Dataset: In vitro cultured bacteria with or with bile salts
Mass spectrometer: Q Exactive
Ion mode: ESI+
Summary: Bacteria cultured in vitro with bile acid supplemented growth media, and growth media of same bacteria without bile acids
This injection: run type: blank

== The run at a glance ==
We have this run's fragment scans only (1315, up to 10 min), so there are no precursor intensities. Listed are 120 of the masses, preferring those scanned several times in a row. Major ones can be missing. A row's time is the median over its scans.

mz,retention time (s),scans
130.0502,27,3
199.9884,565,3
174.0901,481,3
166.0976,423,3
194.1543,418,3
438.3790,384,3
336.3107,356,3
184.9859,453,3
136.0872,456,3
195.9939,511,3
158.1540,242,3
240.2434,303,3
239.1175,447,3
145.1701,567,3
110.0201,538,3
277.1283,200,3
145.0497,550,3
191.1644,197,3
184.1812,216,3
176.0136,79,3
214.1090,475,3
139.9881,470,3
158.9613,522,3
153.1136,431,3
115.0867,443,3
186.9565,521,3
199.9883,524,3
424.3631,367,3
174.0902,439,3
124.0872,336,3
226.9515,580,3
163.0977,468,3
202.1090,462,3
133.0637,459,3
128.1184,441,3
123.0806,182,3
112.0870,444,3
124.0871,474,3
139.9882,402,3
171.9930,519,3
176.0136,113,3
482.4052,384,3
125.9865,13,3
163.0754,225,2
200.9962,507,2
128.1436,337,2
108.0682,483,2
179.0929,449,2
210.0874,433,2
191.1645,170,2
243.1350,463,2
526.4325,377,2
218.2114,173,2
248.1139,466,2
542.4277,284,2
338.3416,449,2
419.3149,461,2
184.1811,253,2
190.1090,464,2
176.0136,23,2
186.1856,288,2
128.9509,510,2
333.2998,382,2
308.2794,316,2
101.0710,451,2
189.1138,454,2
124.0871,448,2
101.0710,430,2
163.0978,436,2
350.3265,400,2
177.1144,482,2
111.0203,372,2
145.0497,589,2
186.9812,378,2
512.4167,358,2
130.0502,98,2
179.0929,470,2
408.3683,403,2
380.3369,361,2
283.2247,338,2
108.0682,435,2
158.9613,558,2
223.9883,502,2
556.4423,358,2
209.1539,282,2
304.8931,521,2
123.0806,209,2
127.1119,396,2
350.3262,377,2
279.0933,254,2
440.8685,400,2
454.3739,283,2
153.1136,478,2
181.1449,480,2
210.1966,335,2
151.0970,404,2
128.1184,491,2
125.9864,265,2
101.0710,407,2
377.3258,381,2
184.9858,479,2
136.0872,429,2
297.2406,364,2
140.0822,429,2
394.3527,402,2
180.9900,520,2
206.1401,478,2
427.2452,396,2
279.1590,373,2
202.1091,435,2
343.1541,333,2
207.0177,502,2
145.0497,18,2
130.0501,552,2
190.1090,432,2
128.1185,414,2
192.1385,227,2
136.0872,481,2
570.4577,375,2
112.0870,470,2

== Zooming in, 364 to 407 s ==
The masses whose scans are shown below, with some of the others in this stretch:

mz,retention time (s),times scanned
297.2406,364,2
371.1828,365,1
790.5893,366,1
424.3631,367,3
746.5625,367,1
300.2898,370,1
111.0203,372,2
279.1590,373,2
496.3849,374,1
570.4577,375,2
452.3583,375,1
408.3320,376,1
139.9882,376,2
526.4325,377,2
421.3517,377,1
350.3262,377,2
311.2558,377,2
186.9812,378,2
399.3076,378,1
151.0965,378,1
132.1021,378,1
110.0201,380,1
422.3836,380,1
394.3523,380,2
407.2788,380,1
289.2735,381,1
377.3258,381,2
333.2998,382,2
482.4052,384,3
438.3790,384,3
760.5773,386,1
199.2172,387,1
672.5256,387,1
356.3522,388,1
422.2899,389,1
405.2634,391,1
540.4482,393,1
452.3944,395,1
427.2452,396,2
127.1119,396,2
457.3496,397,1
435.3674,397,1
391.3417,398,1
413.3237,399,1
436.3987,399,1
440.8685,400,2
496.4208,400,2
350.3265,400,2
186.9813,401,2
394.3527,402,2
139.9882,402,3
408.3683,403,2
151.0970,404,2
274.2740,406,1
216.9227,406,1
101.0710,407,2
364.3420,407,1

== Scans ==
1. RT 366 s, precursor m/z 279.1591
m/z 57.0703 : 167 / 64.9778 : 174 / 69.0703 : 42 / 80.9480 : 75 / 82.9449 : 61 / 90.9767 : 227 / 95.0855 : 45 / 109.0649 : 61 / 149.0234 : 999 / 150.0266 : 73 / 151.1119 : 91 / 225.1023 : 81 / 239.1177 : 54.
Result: Ion C16H23O4+, likely [M+H]+ of C16H22O4; structure open. Class: Benzene and substituted derivatives.
Possible structures for C16H22O4 [M+H]+ (probability):
Diisobutyl phthalate, CC(C)COC(=O)c1ccccc1C(=O)OCC(C)C 0.16
Dibutyl phthalate, CCCCOC(=O)c1ccccc1C(=O)OCCCC 0.06
O=C1CCC2(CC1)OOC1(O2)C2CC3CC(C2)CC1C3 0.05
other 0.73
Fragment ions:
m/z 57.0703 C4H9+
m/z 69.0703 C5H9+
m/z 95.0855 C7H11+
m/z 109.0649 C7H9O+
m/z 149.0234 C8H5O3+
m/z 151.1119 C10H15O+

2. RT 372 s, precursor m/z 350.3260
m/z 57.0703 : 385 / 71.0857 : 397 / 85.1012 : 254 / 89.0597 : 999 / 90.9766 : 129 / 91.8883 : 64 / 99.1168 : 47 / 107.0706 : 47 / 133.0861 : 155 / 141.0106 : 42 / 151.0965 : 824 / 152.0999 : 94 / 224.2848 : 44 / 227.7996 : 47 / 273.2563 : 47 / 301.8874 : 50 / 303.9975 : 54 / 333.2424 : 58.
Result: Tentatively 2-[2-(2-tridecoxyethoxy)ethoxy]ethanol, CCCCCCCCCCCCCOCCOCCOCCO or a related isomer (C19H40O4, [M+NH4]+). Class: Organooxygen compounds.
Fragment ions:
m/z 57.0703 C4H9+
m/z 71.0857 C5H11+
m/z 85.1012 C6H13+
m/z 99.1168 C7H15+
m/z 107.0706 C4H11O3+
m/z 151.0965 C6H15O4+

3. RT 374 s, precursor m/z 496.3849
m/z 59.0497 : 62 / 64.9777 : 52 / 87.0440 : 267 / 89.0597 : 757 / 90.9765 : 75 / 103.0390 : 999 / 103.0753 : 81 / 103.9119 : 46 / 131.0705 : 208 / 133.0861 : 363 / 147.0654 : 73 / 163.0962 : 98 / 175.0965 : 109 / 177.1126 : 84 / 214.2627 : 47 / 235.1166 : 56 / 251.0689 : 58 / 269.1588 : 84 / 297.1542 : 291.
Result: Ion C25H54NO8+, likely [M+NH4]+ of C25H50O8; structure open. Class: Carboxylic acids and derivatives.
Possible structures for C25H50O8 [M+NH4]+ (probability):
CCCCCCCCCCCCCOCCOCCOCCOCCOCCOCC(=O)O 0.07
CCCCCCCCCCCCCOC(=O)COCCOCCOCCOCCOCCO (in silico) 0.03
other 0.90
Fragment ions:
m/z 59.0497 C3H7O+
m/z 87.0440 C4H7O2+
m/z 89.0597 C4H9O2+
m/z 103.0390 C4H7O3+
m/z 103.0753 C5H11O2+
m/z 131.0705 C6H11O3+
m/z 133.0861 C6H13O3+
m/z 147.0654 C6H11O4+
m/z 163.0962 C7H15O4+
m/z 175.0965 C8H15O4+
m/z 177.1126 C8H17O4+
m/z 269.1588 C11H25O7+
m/z 297.1542 C12H25O8+

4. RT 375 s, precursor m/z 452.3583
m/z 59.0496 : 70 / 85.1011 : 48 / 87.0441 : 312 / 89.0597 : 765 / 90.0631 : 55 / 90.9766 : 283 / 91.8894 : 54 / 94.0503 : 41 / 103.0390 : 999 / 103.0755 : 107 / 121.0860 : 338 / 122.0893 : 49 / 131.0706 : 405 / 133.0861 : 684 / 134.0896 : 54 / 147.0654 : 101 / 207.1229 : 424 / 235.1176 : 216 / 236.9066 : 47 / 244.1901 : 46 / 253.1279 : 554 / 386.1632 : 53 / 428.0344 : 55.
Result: Ion C23H50NO7+, likely [M+NH4]+ of C23H46O7; structure open. Class: Carboxylic acids and derivatives.
Fragment ions:
m/z 59.0496 C3H7O+
m/z 85.1011 C6H13+
m/z 87.0441 C4H7O2+
m/z 89.0597 C4H9O2+
m/z 103.0390 C4H7O3+
m/z 103.0755 C5H11O2+
m/z 121.0860 C5H13O3+
m/z 131.0706 C6H11O3+
m/z 133.0861 C6H13O3+
m/z 147.0654 C6H11O4+
m/z 207.1229 C9H19O5+
m/z 235.1176 C10H19O6+
m/z 244.1901 C13H26NO3+
m/z 253.1279 C10H21O7+

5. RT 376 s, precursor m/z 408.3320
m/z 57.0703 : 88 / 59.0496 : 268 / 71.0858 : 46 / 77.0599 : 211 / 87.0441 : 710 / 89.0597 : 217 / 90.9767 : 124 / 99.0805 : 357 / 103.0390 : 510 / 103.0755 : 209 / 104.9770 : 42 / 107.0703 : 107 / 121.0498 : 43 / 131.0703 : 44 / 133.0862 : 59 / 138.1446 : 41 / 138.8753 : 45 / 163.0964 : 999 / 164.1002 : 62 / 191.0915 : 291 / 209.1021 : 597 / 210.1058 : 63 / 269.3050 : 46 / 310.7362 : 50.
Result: Ion C21H46NO6+, likely [M+NH4]+ of C21H42O6; structure open.
Fragment ions:
m/z 57.0703 C4H9+
m/z 59.0496 C3H7O+
m/z 71.0858 C5H11+
m/z 77.0599 C3H9O2+
m/z 87.0441 C4H7O2+
m/z 99.0805 C6H11O+
m/z 103.0390 C4H7O3+
m/z 103.0755 C5H11O2+
m/z 107.0703 C4H11O3+
m/z 121.0498 C4H9O4+
m/z 131.0703 C6H11O3+
m/z 163.0964 C7H15O4+
m/z 191.0915 C8H15O5+
m/z 209.1021 C8H17O6+

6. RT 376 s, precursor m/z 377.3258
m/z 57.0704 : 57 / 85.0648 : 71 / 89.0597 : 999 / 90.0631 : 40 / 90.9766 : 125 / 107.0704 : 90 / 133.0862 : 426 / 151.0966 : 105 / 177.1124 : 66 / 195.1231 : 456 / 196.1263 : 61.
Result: Ion C21H45O5+, likely [M+H]+ of C21H44O5; structure open. Class: Organooxygen compounds.
Possible structures for C21H44O5 [M+H]+ (probability):
2-[2-[2-(2-tridecoxyethoxy)ethoxy]ethoxy]ethanol, CCCCCCCCCCCCCOCCOCCOCCOCCO 0.46
2-[2-[2-[2-(11-methyldodecoxy)ethoxy]ethoxy]ethoxy]ethanol, CC(C)CCCCCCCCCCOCCOCCOCCOCCO 0.03
other 0.51
Fragment ions:
m/z 57.0704 C4H9+
m/z 85.0648 C5H9O+
m/z 107.0704 C4H11O3+
m/z 151.0966 C6H15O4+
m/z 195.1231 C8H19O5+

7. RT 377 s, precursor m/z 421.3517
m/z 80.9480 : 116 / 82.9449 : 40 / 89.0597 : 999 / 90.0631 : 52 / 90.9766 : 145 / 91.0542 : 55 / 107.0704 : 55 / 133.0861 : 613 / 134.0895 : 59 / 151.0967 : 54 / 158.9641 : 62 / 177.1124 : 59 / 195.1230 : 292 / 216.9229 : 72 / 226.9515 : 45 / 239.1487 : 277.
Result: Ion C23H49O6+, likely [M+H]+ of C23H48O6; structure open. Class: Organooxygen compounds.
Possible structures for C23H48O6 [M+H]+ (probability):
2-[2-[2-[2-(2-tridecoxyethoxy)ethoxy]ethoxy]ethoxy]ethanol, CCCCCCCCCCCCCOCCOCCOCCOCCOCCO 0.16
CCCCCCCCCCCC(C)OCCOCCOCCOCCOCCO (in silico) 0.08
other 0.76
Fragment ions:
m/z 91.0542 C7H7+
m/z 107.0704 C4H11O3+
m/z 151.0967 C6H15O4+
m/z 195.1230 C8H19O5+
m/z 239.1487 C10H23O6+

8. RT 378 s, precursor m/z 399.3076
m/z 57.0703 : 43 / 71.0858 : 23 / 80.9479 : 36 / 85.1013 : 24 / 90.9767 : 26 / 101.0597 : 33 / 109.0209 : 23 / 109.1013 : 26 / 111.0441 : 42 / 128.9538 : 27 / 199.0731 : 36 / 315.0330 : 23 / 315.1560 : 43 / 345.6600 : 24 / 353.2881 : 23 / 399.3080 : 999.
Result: Elutes with scan 6, and the two masses fit one molecule, C21H44O5, as [M+H]+ there and [M+Na]+ here. So this ion is probably C21H44NaO5+.

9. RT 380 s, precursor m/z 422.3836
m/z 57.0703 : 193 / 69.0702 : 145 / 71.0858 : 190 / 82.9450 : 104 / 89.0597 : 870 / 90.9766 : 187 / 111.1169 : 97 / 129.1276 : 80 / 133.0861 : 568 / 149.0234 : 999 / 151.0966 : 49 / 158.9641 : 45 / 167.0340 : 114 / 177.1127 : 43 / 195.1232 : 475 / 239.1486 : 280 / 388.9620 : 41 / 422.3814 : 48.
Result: Best ion formula, uncertain: C23H52NO5+.
Fragment ions:
m/z 57.0703 C4H9+
m/z 69.0702 C5H9+
m/z 71.0858 C5H11+
m/z 111.1169 C8H15+
m/z 129.1276 C8H17O+
m/z 151.0966 C6H15O4+
m/z 195.1232 C8H19O5+
m/z 422.3814 C23H52NO5+ precursor

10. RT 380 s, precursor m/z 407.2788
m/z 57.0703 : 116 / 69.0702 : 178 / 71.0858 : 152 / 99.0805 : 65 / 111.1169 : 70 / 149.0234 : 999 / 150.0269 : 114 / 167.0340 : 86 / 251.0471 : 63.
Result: Ion C24H39O5+, likely [M+H]+ of C24H38O5; structure open.
Fragment ions:
m/z 57.0703 C4H9+
m/z 69.0702 C5H9+
m/z 71.0858 C5H11+
m/z 99.0805 C6H11O+
m/z 111.1169 C8H15+
m/z 149.0234 C8H5O3+
m/z 167.0340 C8H7O4+

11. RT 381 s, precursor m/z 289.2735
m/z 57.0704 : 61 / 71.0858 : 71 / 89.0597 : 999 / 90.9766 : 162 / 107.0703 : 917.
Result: Ion C17H37O3+, likely [M+H]+ of C17H36O3; structure open.
Possible structures for C17H36O3 [M+H]+ (probability):
2-(2-tridecoxyethoxy)ethanol, CCCCCCCCCCCCCOCCOCCO 0.41
2-[2-(11-methyldodecoxy)ethoxy]ethanol, CC(C)CCCCCCCCCCOCCOCCO 0.04
other 0.55
Fragment ions:
m/z 57.0704 C4H9+
m/z 71.0858 C5H11+
m/z 107.0703 C4H11O3+

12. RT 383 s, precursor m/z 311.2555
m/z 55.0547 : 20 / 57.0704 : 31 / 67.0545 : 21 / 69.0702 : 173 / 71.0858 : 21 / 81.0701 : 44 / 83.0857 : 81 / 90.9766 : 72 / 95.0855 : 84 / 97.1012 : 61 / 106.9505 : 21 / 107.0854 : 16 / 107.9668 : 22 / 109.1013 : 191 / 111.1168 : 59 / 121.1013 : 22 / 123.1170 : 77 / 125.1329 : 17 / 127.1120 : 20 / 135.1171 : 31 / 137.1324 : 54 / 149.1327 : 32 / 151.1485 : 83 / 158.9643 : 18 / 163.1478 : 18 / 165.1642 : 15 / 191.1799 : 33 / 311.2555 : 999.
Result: Appears at about the same time as scan 11, and the two masses fit one molecule, C17H36O3, as [M+H]+ there and [M+Na]+ here. That would make the ion C17H36NaO3+.
Fragment ions:
m/z 55.0547 C4H7+
m/z 57.0704 C4H9+
m/z 67.0545 C5H7+
m/z 69.0702 C5H9+
m/z 71.0858 C5H11+
m/z 81.0701 C6H9+
m/z 83.0857 C6H11+
m/z 95.0855 C7H11+
m/z 97.1012 C7H13+
m/z 107.0854 C8H11+
m/z 109.1013 C8H13+
m/z 111.1168 C8H15+
m/z 121.1013 C9H13+
m/z 123.1170 C9H15+
m/z 125.1329 C9H17+
m/z 127.1120 C8H15O+
m/z 135.1171 C10H15+
m/z 137.1324 C10H17+
m/z 149.1327 C11H17+
m/z 151.1485 C11H19+
m/z 163.1478 C12H19+
m/z 165.1642 C12H21+
m/z 191.1799 C14H23+
m/z 311.2555 C17H36NaO3+ precursor

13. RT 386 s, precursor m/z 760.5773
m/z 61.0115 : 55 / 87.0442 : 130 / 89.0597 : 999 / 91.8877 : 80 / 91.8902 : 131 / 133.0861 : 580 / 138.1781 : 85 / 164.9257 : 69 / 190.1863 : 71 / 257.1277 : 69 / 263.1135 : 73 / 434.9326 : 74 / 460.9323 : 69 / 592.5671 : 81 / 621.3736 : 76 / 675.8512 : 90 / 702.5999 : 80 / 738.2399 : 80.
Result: Tentatively CCCCCCCCCCCCCCOCCOCCOCCOCCOCCOCCOCCOCCOCCOCCOCCOCCO or a related isomer (C38H78O13, [M+NH4]+).
Possible structures for C38H78O13 [M+NH4]+ (probability):
CCCCCCCCCCCCCCOCCOCCOCCOCCOCCOCCOCCOCCOCCOCCOCCOCCO 0.16
CCCCCCCCOCCOCCOCCOCCOCCOCCOCCOCCOCCOCCOCCOCCOCCCCCC 0.06
CCCCCCCOCCOCCOCCOCCOCCOCCOCCOCCOCCOCCOCCOCCOCCCCCCC 0.05
other 0.73
Fragment ions:
m/z 87.0442 C4H7O2+
m/z 89.0597 C4H9O2+
m/z 133.0861 C6H13O3+
m/z 263.1135 C11H19O7+

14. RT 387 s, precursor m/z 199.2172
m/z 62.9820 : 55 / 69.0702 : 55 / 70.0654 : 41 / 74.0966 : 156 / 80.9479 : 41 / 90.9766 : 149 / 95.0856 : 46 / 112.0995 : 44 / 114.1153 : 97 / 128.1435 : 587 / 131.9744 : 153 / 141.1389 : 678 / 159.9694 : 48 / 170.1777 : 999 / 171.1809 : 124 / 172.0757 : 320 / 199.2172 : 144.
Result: Low-mass fragments fit 141.1389 C8H17N2+, 128.1435 C8H18N+, 74.0966 C4H12N+, 69.0702 C5H9+. Formula candidates: C12H27N2+ 0.41.

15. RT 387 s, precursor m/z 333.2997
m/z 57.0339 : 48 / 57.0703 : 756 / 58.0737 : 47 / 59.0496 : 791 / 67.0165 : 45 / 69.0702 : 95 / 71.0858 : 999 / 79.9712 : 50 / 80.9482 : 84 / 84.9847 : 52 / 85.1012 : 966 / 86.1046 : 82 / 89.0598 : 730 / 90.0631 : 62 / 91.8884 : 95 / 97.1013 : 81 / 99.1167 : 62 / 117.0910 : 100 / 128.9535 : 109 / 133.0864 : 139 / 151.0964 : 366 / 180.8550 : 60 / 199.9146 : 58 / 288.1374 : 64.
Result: This mass peaks at the same time as that of scan 2, and together they fit one molecule, C19H40O4, as [M+NH4]+ there and [M+H]+ here. So this ion is probably C19H41O4+.
Fragment ions:
m/z 57.0339 C3H5O+
m/z 57.0703 C4H9+
m/z 59.0496 C3H7O+
m/z 69.0702 C5H9+
m/z 71.0858 C5H11+
m/z 85.1012 C6H13+
m/z 97.1013 C7H13+
m/z 99.1167 C7H15+
m/z 117.0910 C6H13O2+
m/z 151.0964 C6H15O4+

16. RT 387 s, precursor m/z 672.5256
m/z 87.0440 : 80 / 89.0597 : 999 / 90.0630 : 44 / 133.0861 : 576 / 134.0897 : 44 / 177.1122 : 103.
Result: Ion C34H74NO11+, likely [M+NH4]+ of C34H70O11; structure open. Class: Organooxygen compounds.
Possible structures for C34H70O11 [M+NH4]+ (probability):
CCCCCCCCCCCCCCOCCOCCOCCOCCOCCOCCOCCOCCOCCOCCO 0.28
CCCCCCCCCCCCC(C)OCCOCCOCCOCCOCCOCCOCCOCCOCCOCCO (in silico) 0.05
other 0.67
Fragment ions:
m/z 87.0440 C4H7O2+
m/z 89.0597 C4H9O2+
m/z 133.0861 C6H13O3+
m/z 177.1122 C8H17O4+

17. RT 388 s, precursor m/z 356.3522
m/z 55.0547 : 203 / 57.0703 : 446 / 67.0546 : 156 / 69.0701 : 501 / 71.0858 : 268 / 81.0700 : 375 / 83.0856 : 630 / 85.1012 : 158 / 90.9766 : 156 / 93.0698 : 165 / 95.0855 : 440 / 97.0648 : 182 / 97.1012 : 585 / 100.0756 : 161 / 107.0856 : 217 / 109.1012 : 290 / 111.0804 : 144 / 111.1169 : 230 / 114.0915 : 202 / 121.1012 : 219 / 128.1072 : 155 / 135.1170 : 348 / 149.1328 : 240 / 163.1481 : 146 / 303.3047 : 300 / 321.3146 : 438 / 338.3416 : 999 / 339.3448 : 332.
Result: Ion C22H46NO2+, likely [M+H]+ of C22H45NO2; structure open. Class: Fatty Acyls.
Fragment ions:
m/z 55.0547 C4H7+
m/z 57.0703 C4H9+
m/z 67.0546 C5H7+
m/z 69.0701 C5H9+
m/z 71.0858 C5H11+
m/z 81.0700 C6H9+
m/z 83.0856 C6H11+
m/z 85.1012 C6H13+
m/z 93.0698 C7H9+
m/z 95.0855 C7H11+
m/z 97.0648 C6H9O+
m/z 97.1012 C7H13+
m/z 100.0756 C5H10NO+
m/z 107.0856 C8H11+
m/z 109.1012 C8H13+
m/z 111.0804 C7H11O+
m/z 111.1169 C8H15+
m/z 114.0915 C6H12NO+
m/z 121.1012 C9H13+
m/z 128.1072 C7H14NO+
m/z 135.1170 C10H15+
m/z 149.1328 C11H17+
m/z 163.1481 C12H19+
m/z 303.3047 C22H39+
m/z 321.3146 C22H41O+
m/z 338.3416 C22H44NO+

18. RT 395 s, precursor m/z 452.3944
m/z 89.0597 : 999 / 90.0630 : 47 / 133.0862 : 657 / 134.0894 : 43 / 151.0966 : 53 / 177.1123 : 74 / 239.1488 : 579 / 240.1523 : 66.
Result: [M+NH4]+ of C24H50O6; probably CCCCCCCCCCCCCCOCCOCCOCCOCCOCCO or a near isomer. Class: Organooxygen compounds.
Fragment ions:
m/z 151.0966 C6H15O4+
m/z 239.1488 C10H23O6+

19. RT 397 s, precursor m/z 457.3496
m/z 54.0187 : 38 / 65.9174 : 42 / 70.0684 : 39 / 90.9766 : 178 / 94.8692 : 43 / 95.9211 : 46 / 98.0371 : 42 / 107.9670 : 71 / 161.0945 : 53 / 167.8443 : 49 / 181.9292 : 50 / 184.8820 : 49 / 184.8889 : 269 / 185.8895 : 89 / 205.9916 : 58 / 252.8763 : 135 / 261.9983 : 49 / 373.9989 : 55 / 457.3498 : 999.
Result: Appears at about the same time as scan 18, and together they fit one molecule, C24H50O6, as [M+NH4]+ there and [M+Na]+ here. So this ion is probably C24H50NaO6+.

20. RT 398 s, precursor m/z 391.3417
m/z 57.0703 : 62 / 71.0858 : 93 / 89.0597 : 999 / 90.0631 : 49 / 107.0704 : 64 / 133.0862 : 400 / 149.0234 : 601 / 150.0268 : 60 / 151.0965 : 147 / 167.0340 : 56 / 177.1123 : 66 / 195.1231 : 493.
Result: Tentatively 2-[2-[2-(2-tetradecoxyethoxy)ethoxy]ethoxy]ethanol, CCCCCCCCCCCCCCOCCOCCOCCOCCO or a related isomer (C22H46O5, [M+H]+). Class: Organooxygen compounds.
Fragment ions:
m/z 57.0703 C4H9+
m/z 71.0858 C5H11+
m/z 107.0704 C4H11O3+
m/z 151.0965 C6H15O4+
m/z 195.1231 C8H19O5+

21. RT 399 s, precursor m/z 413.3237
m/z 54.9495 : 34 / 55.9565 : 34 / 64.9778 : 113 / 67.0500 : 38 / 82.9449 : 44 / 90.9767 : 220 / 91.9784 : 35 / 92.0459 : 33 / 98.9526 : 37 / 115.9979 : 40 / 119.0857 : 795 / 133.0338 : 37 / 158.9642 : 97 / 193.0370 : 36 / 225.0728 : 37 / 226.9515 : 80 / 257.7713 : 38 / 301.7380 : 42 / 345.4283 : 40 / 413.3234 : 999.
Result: Elutes with scan 20, and together they fit one molecule, C22H46O5, as [M+H]+ there and [M+Na]+ here. Tentatively 2-[2-[2-(2-tetradecoxyethoxy)ethoxy]ethoxy]ethanol, CCCCCCCCCCCCCCOCCOCCOCCOCCO or a related isomer (C22H46O5, [M+Na]+). Class: Organooxygen compounds. Another ion of the same compound would help confirm this.
Fragment ions:
m/z 119.0857 C9H11+
m/z 413.3234 C22H46NaO5+ precursor

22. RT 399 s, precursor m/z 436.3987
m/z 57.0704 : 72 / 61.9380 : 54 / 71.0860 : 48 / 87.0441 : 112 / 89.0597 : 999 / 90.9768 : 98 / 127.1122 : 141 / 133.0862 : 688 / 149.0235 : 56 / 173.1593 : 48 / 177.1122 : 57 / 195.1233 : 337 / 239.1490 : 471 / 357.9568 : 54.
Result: Tentatively 2-[2-[2-(2-hexadecoxyethoxy)ethoxy]ethoxy]ethanol, CCCCCCCCCCCCCCCCOCCOCCOCCOCCO or a related isomer (C24H50O5, [M+NH4]+). Class: Organooxygen compounds.
Fragment ions:
m/z 57.0704 C4H9+
m/z 71.0860 C5H11+
m/z 87.0441 C4H7O2+
m/z 127.1122 C8H15O+
m/z 195.1233 C8H19O5+

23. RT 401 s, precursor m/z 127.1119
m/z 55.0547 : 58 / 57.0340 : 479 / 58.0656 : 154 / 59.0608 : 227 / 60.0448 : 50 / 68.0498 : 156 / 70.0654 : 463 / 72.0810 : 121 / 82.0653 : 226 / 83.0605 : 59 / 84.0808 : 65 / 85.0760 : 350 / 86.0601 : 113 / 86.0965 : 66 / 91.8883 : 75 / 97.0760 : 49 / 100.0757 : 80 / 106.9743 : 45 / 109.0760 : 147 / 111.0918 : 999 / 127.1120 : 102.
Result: Low-mass fragments fit 111.0918 C6H11N2+, 86.0965 C5H12N+, 85.0760 C4H9N2+, 84.0808 C5H10N+, 83.0605 C4H7N2+, 82.0653 C5H8N+, 72.0810 C4H10N+, 70.0654 C4H8N+, 68.0498 C4H6N+, 59.0608 C2H7N2+, 58.0656 C3H8N+, 57.0340 C3H5O+, 55.0547 C4H7+. Possible markers: 70.0654 (proline immonium).

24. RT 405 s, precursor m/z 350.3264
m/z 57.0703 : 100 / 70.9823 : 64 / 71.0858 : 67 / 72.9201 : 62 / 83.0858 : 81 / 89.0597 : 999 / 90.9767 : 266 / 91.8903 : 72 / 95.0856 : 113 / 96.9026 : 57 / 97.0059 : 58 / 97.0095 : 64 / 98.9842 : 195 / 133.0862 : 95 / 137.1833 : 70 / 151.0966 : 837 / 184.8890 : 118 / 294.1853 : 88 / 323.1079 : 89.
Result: Best ion formula, uncertain: C19H44NO4+. This spectrum alone may not be enough to confirm it.
Possible structures for C19H40O4 [M+NH4]+ (probability):
2-[2-(2-tridecoxyethoxy)ethoxy]ethanol, CCCCCCCCCCCCCOCCOCCOCCO 0.47
2-[2-(2-tridecan-2-yloxyethoxy)ethoxy]ethanol, CCCCCCCCCCCC(C)OCCOCCOCCO 0.03
other 0.50
Fragment ions:
m/z 57.0703 C4H9+
m/z 71.0858 C5H11+
m/z 83.0858 C6H11+
m/z 95.0856 C7H11+
m/z 151.0966 C6H15O4+

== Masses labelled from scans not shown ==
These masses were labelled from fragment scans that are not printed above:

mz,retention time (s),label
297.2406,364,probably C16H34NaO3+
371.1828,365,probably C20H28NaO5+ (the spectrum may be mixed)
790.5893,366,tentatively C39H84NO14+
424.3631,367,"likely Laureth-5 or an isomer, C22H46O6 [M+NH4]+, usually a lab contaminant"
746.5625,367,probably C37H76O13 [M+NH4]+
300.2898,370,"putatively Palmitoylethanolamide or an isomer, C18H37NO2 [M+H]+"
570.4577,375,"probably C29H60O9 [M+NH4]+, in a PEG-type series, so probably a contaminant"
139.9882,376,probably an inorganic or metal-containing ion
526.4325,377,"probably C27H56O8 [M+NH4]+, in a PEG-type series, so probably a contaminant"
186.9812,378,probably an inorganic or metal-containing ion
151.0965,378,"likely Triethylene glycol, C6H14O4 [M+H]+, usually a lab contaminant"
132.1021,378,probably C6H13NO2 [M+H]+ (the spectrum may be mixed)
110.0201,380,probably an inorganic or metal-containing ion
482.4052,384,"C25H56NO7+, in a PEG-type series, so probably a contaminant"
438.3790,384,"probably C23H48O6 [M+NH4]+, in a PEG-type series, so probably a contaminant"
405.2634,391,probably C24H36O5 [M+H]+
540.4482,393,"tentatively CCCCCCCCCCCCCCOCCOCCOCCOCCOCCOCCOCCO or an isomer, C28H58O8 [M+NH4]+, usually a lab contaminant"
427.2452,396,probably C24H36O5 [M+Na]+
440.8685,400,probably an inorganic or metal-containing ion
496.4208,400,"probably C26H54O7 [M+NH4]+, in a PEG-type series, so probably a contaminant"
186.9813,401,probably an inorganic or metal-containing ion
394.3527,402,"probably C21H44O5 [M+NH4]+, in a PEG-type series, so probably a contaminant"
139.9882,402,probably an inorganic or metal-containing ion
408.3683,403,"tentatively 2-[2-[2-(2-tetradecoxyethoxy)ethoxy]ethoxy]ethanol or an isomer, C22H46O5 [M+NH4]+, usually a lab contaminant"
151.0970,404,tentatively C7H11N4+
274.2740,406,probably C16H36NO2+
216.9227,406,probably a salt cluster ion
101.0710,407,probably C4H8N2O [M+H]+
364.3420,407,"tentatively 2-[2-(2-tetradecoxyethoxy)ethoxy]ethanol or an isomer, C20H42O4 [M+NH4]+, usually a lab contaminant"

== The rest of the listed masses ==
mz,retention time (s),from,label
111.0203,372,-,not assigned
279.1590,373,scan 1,probably C16H22O4 [M+H]+
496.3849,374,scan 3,probably C25H50O8 [M+NH4]+
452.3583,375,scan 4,probably C23H46O7 [M+NH4]+
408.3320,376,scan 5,probably C21H42O6 [M+NH4]+
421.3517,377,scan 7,probably C23H48O6 [M+H]+
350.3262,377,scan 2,"tentatively 2-[2-(2-tridecoxyethoxy)ethoxy]ethanol or an isomer, C19H40O4 [M+NH4]+, usually a lab contaminant"
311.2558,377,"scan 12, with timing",probably [M+Na]+ of the molecule that gives 289.2735 (C17H36O3)
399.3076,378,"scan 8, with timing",probably [M+Na]+ of the molecule that gives 377.3258 (C21H44O5)
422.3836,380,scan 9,tentatively C23H52NO5+
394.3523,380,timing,probably [M+NH4]+ of the molecule that gives 377.3258 (C21H44O5)
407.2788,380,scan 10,probably C24H38O5 [M+H]+
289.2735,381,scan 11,probably C17H36O3 [M+H]+
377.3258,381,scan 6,probably C21H44O5 [M+H]+
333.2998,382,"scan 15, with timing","probably [M+H]+ of the molecule that gives 350.3262 (tentatively 2-[2-(2-tridecoxyethoxy)ethoxy]ethanol or an isomer), usually a lab contaminant"
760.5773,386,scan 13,"tentatively CCCCCCCCCCCCCCOCCOCCOCCOCCOCCOCCOCCOCCOCCOCCOCCOCCO or an isomer, C38H78O13 [M+NH4]+, usually a lab contaminant"
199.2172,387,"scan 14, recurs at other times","not assigned (perhaps background, or a peak's tail)"
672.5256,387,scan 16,"probably C34H70O11 [M+NH4]+, in a PEG-type series, so probably a contaminant"
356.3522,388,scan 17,probably C22H45NO2 [M+H]+
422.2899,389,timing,probably [M+NH4]+ of the molecule that gives 405.2634 (C24H36O5)
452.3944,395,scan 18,"likely CCCCCCCCCCCCCCOCCOCCOCCOCCOCCO or an isomer, C24H50O6 [M+NH4]+, usually a lab contaminant"
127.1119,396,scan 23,not assigned
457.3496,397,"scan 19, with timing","probably [M+Na]+ of the molecule that gives 452.3944 (likely CCCCCCCCCCCCCCOCCOCCOCCOCCOCCO or an isomer), usually a lab contaminant"
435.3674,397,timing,"probably [M+H]+ of the molecule that gives 452.3944 (likely CCCCCCCCCCCCCCOCCOCCOCCOCCOCCO or an isomer), usually a lab contaminant"
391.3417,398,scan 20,"tentatively 2-[2-[2-(2-tetradecoxyethoxy)ethoxy]ethoxy]ethanol or an isomer, C22H46O5 [M+H]+, usually a lab contaminant"
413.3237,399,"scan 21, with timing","probably [M+Na]+ of the molecule that gives 391.3417 (C22H46O5), usually a lab contaminant"
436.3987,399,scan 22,"tentatively 2-[2-[2-(2-hexadecoxyethoxy)ethoxy]ethoxy]ethanol or an isomer, C24H50O5 [M+NH4]+, usually a lab contaminant"
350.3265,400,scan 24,"tentatively C19H44NO4+, in a PEG-type series, so probably a contaminant"

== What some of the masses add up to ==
- At 377 s, 2 masses probably come from one molecule, tentatively 2-[2-(2-tridecoxyethoxy)ethoxy]ethanol or an isomer (C19H40O4), usually a lab contaminant: 350.3262 [M+NH4]+ and 333.2998 [M+H]+.
- At 381 s, 2 masses probably come from one molecule, C17H36O3: 289.2735 [M+H]+ and 311.2558 [M+Na]+.
- At 381 s, 3 masses probably come from one molecule, C21H44O5: 377.3258 [M+H]+, 399.3076 [M+Na]+ and 394.3523 [M+NH4]+.
- At 391 s, 2 masses probably come from one molecule, C24H36O5: 405.2634 [M+H]+ and 422.2899 [M+NH4]+.
- At 395 s, 3 masses probably come from one molecule, likely CCCCCCCCCCCCCCOCCOCCOCCOCCOCCO or an isomer (C24H50O6), usually a lab contaminant: 452.3944 [M+NH4]+, 435.3674 [M+H]+ and 457.3496 [M+Na]+.
- At 398 s, 2 masses probably come from one molecule, tentatively 2-[2-[2-(2-tetradecoxyethoxy)ethoxy]ethoxy]ethanol or an isomer (C22H46O5), usually a lab contaminant: 391.3417 [M+H]+ and 413.3237 [M+Na]+.